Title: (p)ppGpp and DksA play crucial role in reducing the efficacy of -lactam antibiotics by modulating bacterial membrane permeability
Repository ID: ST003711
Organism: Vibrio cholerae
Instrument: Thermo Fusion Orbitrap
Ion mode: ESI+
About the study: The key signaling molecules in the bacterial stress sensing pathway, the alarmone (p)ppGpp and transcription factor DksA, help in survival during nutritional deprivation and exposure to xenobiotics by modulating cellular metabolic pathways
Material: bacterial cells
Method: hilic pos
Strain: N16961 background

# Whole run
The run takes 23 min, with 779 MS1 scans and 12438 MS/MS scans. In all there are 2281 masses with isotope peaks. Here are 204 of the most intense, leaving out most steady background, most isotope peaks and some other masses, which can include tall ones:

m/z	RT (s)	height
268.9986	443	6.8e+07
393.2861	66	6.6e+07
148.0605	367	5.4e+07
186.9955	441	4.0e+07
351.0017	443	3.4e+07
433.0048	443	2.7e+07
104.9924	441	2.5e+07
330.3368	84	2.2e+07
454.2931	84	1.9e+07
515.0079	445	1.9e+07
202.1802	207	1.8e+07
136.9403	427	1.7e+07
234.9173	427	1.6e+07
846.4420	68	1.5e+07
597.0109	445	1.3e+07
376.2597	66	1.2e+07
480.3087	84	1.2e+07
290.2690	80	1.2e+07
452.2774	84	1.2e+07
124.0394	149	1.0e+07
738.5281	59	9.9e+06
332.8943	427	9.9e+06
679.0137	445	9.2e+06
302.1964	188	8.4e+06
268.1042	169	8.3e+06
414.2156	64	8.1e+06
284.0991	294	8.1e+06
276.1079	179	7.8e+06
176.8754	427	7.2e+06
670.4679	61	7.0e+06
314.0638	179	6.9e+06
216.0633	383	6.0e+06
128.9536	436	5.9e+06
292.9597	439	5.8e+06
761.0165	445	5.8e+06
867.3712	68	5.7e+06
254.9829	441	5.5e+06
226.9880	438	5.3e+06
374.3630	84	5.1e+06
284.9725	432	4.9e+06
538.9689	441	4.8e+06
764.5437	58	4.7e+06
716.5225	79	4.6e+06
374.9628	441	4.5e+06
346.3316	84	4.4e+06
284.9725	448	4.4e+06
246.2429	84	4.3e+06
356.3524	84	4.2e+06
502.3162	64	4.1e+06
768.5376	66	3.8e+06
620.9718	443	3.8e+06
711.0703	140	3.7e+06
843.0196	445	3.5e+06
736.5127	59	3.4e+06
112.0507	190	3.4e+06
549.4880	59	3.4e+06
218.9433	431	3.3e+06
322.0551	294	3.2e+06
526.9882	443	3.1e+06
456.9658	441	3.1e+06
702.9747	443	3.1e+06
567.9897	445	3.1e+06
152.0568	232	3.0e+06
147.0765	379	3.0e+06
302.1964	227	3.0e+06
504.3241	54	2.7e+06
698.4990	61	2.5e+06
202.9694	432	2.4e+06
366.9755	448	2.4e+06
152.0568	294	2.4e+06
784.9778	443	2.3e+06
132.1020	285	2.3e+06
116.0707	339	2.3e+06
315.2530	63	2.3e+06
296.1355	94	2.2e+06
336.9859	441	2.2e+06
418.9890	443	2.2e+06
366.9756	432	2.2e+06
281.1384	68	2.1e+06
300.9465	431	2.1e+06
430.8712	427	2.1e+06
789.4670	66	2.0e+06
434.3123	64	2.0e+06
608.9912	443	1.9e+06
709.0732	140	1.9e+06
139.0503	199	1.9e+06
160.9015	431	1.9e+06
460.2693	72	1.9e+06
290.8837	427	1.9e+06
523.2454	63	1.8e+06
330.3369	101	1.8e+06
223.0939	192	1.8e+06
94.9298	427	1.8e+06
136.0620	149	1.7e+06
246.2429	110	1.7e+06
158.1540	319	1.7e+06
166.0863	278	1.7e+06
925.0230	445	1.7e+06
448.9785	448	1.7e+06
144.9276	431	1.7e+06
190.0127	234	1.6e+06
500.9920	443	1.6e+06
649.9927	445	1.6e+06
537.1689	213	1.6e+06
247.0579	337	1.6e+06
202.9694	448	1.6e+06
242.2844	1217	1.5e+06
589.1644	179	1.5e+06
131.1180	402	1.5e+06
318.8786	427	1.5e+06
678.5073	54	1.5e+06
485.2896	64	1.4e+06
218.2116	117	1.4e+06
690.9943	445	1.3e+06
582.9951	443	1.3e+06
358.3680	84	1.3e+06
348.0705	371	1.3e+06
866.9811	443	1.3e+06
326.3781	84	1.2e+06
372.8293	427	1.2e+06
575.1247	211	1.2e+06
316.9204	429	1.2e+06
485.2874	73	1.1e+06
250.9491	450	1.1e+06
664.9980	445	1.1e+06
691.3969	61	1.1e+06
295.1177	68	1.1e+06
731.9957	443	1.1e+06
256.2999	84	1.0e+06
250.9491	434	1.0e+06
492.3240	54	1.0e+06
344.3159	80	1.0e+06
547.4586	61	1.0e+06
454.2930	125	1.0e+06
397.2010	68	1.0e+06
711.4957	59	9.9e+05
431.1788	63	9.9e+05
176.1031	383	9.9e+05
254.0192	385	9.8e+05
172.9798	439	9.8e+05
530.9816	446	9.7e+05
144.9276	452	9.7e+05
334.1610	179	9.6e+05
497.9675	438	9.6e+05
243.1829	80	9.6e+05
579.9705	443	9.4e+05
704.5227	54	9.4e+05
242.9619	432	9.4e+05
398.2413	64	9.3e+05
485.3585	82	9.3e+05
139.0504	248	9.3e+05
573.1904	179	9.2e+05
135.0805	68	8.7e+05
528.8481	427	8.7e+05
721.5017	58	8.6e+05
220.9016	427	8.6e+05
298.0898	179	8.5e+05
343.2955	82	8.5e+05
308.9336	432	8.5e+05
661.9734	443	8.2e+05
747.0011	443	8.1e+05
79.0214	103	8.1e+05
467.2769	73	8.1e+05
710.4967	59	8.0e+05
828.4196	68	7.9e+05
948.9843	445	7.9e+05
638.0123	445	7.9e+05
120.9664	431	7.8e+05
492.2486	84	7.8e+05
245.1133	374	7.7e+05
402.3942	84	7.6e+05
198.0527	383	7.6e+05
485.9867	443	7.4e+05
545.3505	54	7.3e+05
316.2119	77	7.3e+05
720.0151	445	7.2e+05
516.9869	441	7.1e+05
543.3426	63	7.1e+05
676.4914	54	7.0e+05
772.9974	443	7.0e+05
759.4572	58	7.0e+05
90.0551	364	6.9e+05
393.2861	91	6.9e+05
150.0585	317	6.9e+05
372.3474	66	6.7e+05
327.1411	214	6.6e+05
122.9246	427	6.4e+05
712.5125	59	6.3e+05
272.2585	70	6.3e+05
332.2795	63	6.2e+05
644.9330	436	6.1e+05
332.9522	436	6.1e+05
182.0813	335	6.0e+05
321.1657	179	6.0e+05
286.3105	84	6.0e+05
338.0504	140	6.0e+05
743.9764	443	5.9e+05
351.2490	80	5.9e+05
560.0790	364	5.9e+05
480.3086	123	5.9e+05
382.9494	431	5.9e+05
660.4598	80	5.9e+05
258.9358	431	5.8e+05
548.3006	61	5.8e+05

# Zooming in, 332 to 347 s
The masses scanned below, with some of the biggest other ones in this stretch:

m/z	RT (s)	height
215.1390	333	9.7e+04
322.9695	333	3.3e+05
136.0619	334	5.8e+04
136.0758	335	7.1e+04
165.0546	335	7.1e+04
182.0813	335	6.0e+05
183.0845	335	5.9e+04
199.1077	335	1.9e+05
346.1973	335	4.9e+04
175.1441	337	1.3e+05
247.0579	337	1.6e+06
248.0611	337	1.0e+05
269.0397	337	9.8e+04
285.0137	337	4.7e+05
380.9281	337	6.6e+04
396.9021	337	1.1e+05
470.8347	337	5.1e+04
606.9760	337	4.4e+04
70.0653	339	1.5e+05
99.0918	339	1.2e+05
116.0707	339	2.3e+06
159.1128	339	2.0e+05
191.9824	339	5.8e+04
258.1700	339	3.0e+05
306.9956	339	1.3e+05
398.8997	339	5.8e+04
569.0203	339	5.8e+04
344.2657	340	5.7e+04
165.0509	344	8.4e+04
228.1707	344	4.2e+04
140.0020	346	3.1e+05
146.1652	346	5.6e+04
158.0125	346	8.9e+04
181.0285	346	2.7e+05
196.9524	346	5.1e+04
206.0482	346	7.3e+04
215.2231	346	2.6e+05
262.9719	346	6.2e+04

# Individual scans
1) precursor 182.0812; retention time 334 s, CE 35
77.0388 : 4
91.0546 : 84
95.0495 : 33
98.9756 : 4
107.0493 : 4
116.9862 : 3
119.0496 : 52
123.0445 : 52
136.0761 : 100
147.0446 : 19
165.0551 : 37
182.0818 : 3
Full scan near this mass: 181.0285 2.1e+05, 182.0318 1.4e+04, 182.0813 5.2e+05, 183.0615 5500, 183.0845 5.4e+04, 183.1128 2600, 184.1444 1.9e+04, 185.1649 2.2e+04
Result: Losses: CH2O2 (formic acid (or H2O + CO)) to 136.0761. Characteristic ions: 136.0761 tyrosine immonium, 91.0546 benzyl/tropylium. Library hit: Tyrosine; C9H11NO3; [M+H]+; NC(Cc1ccc(O)cc1)C(=O)O. Belongs to Organic acids and derivatives > Carboxylic acids and derivatives.

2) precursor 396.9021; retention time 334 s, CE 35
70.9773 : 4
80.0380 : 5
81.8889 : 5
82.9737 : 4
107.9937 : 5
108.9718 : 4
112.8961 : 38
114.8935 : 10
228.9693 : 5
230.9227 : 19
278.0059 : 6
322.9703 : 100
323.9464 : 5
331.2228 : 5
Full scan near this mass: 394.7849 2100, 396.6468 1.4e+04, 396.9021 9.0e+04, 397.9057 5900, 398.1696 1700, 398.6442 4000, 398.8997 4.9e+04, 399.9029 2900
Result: Reads as inorganic or metal-containing ion.

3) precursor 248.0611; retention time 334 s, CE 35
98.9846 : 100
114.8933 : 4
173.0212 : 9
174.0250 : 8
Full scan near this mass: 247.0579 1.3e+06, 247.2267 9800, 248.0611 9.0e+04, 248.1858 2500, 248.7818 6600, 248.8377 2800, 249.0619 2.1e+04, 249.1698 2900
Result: Tentatively glycero-3-phospho-(1'-glycerol), O=P(O)(OCC(O)CO)OCC(O)CO (C6H15O8P, [M+H]+). The selected precursor is its M+1 isotope peak.

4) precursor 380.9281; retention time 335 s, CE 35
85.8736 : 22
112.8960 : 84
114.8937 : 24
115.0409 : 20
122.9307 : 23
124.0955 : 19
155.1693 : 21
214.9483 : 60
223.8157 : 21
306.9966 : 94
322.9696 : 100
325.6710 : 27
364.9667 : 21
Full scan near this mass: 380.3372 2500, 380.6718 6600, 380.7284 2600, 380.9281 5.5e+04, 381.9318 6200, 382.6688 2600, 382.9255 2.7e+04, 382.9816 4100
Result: Reads as inorganic or metal-containing ion.

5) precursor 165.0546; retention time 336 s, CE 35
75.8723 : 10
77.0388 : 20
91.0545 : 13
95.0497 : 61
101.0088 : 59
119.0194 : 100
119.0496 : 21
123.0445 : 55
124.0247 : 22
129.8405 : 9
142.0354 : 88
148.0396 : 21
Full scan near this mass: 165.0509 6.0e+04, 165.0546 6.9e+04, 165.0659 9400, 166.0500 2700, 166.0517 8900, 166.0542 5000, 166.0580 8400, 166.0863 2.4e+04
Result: Elutes with scan 1, and together they fit one molecule, C9H11NO3, as [M+H]+ there and [M+H-NH3]+ here. The ion is then C9H9O3+.

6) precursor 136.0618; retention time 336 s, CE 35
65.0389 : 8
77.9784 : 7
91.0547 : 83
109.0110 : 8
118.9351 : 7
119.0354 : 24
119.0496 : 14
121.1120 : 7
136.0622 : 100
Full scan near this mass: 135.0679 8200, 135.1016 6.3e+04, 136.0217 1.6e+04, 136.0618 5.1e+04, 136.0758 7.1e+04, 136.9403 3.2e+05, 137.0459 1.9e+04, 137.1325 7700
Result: The ion is C5H6N5+. The spectrum may be mixed.

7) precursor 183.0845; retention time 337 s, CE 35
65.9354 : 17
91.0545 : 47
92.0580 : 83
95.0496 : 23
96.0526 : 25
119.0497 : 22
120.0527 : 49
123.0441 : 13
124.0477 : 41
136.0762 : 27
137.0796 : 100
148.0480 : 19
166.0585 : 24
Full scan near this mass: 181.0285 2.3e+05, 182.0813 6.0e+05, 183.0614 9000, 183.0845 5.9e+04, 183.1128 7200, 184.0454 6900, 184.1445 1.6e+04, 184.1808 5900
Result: The ion is C9H12NO3+. The selected precursor is its M+1 isotope peak.

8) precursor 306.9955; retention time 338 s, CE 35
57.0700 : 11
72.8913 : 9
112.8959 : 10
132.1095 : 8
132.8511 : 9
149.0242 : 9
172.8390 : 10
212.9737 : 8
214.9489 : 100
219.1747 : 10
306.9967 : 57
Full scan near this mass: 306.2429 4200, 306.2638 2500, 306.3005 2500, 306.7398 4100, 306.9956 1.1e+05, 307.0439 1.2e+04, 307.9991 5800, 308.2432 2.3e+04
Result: Reads as inorganic or metal-containing ion. This scan alone may not settle the call.

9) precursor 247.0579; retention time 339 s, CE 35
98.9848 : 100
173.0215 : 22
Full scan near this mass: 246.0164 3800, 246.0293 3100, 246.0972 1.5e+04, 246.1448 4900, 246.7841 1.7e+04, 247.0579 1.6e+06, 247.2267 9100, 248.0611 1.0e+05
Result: Peaks explained: 173.0215 C3H10O6P+, 98.9848 H4O4P+. Likely glycero-3-phospho-(1'-glycerol), O=P(O)(OCC(O)CO)OCC(O)CO (C6H15O8P, [M+H]+).
Chance of each structure for C6H15O8P [M+H]+: glycero-3-phospho-(1'-glycerol), O=P(O)(OCC(O)CO)OCC(O)CO (0.72); O=P(O)(OCC(O)CO)OC(CO)CO (0.04); not listed (0.24)

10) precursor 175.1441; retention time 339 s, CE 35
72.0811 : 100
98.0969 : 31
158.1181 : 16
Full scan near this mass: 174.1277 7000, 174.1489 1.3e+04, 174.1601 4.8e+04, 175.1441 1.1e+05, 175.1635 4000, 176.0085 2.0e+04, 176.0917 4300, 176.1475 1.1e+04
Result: Fragment formulas: 158.1181 C8H16NO2+, 98.0969 C6H12N+, 72.0811 C4H10N+. C8H19N2O2+; most likely C8H18N2O2 as [M+H]+. No structure assigned.
Chance of each structure for C8H18N2O2 [M+H]+: CC(CC(=O)O)NCCCCN (0.15); methyl 2-(4-aminobutylamino)propanoate, COC(=O)C(C)NCCCCN (0.03); not listed (0.82)

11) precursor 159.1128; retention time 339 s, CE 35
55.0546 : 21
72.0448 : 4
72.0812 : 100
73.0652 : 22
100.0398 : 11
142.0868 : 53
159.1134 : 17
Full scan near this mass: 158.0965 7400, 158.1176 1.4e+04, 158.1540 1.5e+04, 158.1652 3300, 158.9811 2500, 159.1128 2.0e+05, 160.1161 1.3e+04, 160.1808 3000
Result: Assigned ions: 142.0868 C7H12NO2+, 72.0812 C4H10N+. C7H15N2O2+; most likely C7H14N2O2 as [M+H]+. No structure assigned.

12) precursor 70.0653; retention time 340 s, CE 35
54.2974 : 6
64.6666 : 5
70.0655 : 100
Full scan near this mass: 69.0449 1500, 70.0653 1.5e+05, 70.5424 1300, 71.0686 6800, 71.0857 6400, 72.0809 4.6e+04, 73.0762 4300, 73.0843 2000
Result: The ion is C4H8N+. May be an in-source fragment.

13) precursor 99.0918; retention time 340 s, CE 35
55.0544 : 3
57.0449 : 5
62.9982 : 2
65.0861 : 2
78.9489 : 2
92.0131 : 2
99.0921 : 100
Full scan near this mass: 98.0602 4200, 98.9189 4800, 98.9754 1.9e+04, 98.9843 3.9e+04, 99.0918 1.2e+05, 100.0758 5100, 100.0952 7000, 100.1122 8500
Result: The ion is C5H11N2+.

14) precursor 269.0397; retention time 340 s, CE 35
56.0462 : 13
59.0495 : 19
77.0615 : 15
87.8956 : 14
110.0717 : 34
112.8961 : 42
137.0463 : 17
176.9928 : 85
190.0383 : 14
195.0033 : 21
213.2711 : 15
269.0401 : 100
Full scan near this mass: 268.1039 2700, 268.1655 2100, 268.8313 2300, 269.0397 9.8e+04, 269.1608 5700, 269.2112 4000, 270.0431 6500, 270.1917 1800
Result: Appears at about the same time as scan 9, and together they fit one molecule, C6H15O8P, as [M+H]+ there and [M+Na]+ here. So this ion is probably C6H15NaO8P+.

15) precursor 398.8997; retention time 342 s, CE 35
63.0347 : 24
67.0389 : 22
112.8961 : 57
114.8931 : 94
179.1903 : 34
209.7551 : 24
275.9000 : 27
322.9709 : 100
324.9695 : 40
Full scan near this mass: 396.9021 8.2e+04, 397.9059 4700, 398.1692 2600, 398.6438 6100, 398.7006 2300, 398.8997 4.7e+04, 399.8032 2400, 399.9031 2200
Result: Reads as inorganic or metal-containing ion.

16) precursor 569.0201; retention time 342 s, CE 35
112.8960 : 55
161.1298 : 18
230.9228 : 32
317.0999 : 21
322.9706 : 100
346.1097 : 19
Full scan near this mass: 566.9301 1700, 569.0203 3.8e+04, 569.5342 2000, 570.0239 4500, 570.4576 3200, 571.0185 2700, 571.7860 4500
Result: Reads as inorganic or metal-containing ion.

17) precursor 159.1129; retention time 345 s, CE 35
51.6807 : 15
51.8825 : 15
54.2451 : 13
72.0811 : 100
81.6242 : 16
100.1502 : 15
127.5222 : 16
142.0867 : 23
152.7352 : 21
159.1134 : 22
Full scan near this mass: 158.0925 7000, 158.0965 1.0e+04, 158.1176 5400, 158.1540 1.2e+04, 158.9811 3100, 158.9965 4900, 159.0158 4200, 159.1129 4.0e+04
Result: Assigned product ions: 142.0867 C7H12NO2+, 72.0811 C4H10N+. C7H15N2O2+; most likely C7H14N2O2 as [M+H]+. No structure assigned.

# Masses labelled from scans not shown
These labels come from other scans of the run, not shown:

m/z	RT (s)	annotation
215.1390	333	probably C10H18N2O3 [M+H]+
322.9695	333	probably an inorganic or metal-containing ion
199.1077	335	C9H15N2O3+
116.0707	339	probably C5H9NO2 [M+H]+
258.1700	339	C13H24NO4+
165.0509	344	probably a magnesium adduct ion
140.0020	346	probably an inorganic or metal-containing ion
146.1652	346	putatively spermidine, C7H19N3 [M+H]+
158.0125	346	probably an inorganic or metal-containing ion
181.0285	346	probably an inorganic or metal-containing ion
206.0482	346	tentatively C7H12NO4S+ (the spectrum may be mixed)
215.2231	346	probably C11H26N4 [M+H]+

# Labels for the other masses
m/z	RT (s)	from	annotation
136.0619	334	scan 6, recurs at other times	probably C5H6N5+ (the spectrum may be mixed) (perhaps background, or a peak's tail)
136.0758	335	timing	probably an in-source fragment of the molecule that gives 182.0813 (putatively Tyrosine)
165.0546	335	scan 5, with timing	probably [M+H-NH3]+ of the molecule that gives 182.0813 (putatively Tyrosine)
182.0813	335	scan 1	putatively Tyrosine, C9H11NO3 [M+H]+
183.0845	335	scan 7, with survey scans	probably an isotope peak of 182.0813
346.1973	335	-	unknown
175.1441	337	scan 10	probably C8H18N2O2 [M+H]+
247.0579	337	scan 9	likely glycero-3-phospho-(1'-glycerol), C6H15O8P [M+H]+
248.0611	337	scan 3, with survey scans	probably an isotope peak of 247.0579
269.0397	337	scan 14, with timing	probably [M+Na]+ of the molecule that gives 247.0579 (likely glycero-3-phospho-(1'-glycerol))
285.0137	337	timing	probably [M+K]+ of the molecule that gives 247.0579 (likely glycero-3-phospho-(1'-glycerol))
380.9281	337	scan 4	probably an inorganic or metal-containing ion
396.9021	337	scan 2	probably an inorganic or metal-containing ion
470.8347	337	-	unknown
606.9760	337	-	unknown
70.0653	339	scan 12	probably C4H8N+
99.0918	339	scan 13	C5H11N2+
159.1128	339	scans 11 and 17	probably C7H14N2O2 [M+H]+
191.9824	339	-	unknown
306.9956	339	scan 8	probably an inorganic or metal-containing ion
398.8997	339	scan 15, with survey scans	probably an isotope peak of 396.9021
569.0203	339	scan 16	probably an inorganic or metal-containing ion
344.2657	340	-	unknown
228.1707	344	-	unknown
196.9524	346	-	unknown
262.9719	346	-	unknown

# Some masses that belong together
- At 335 s, 3 masses probably come from one molecule, putatively Tyrosine (C9H11NO3): 182.0813 [M+H]+, 165.0546 [M+H-NH3]+ and 136.0758 fragment.
- At 337 s, 3 masses probably come from one molecule, likely glycero-3-phospho-(1'-glycerol) (C6H15O8P): 247.0579 [M+H]+, 269.0397 [M+Na]+ and 285.0137 [M+K]+.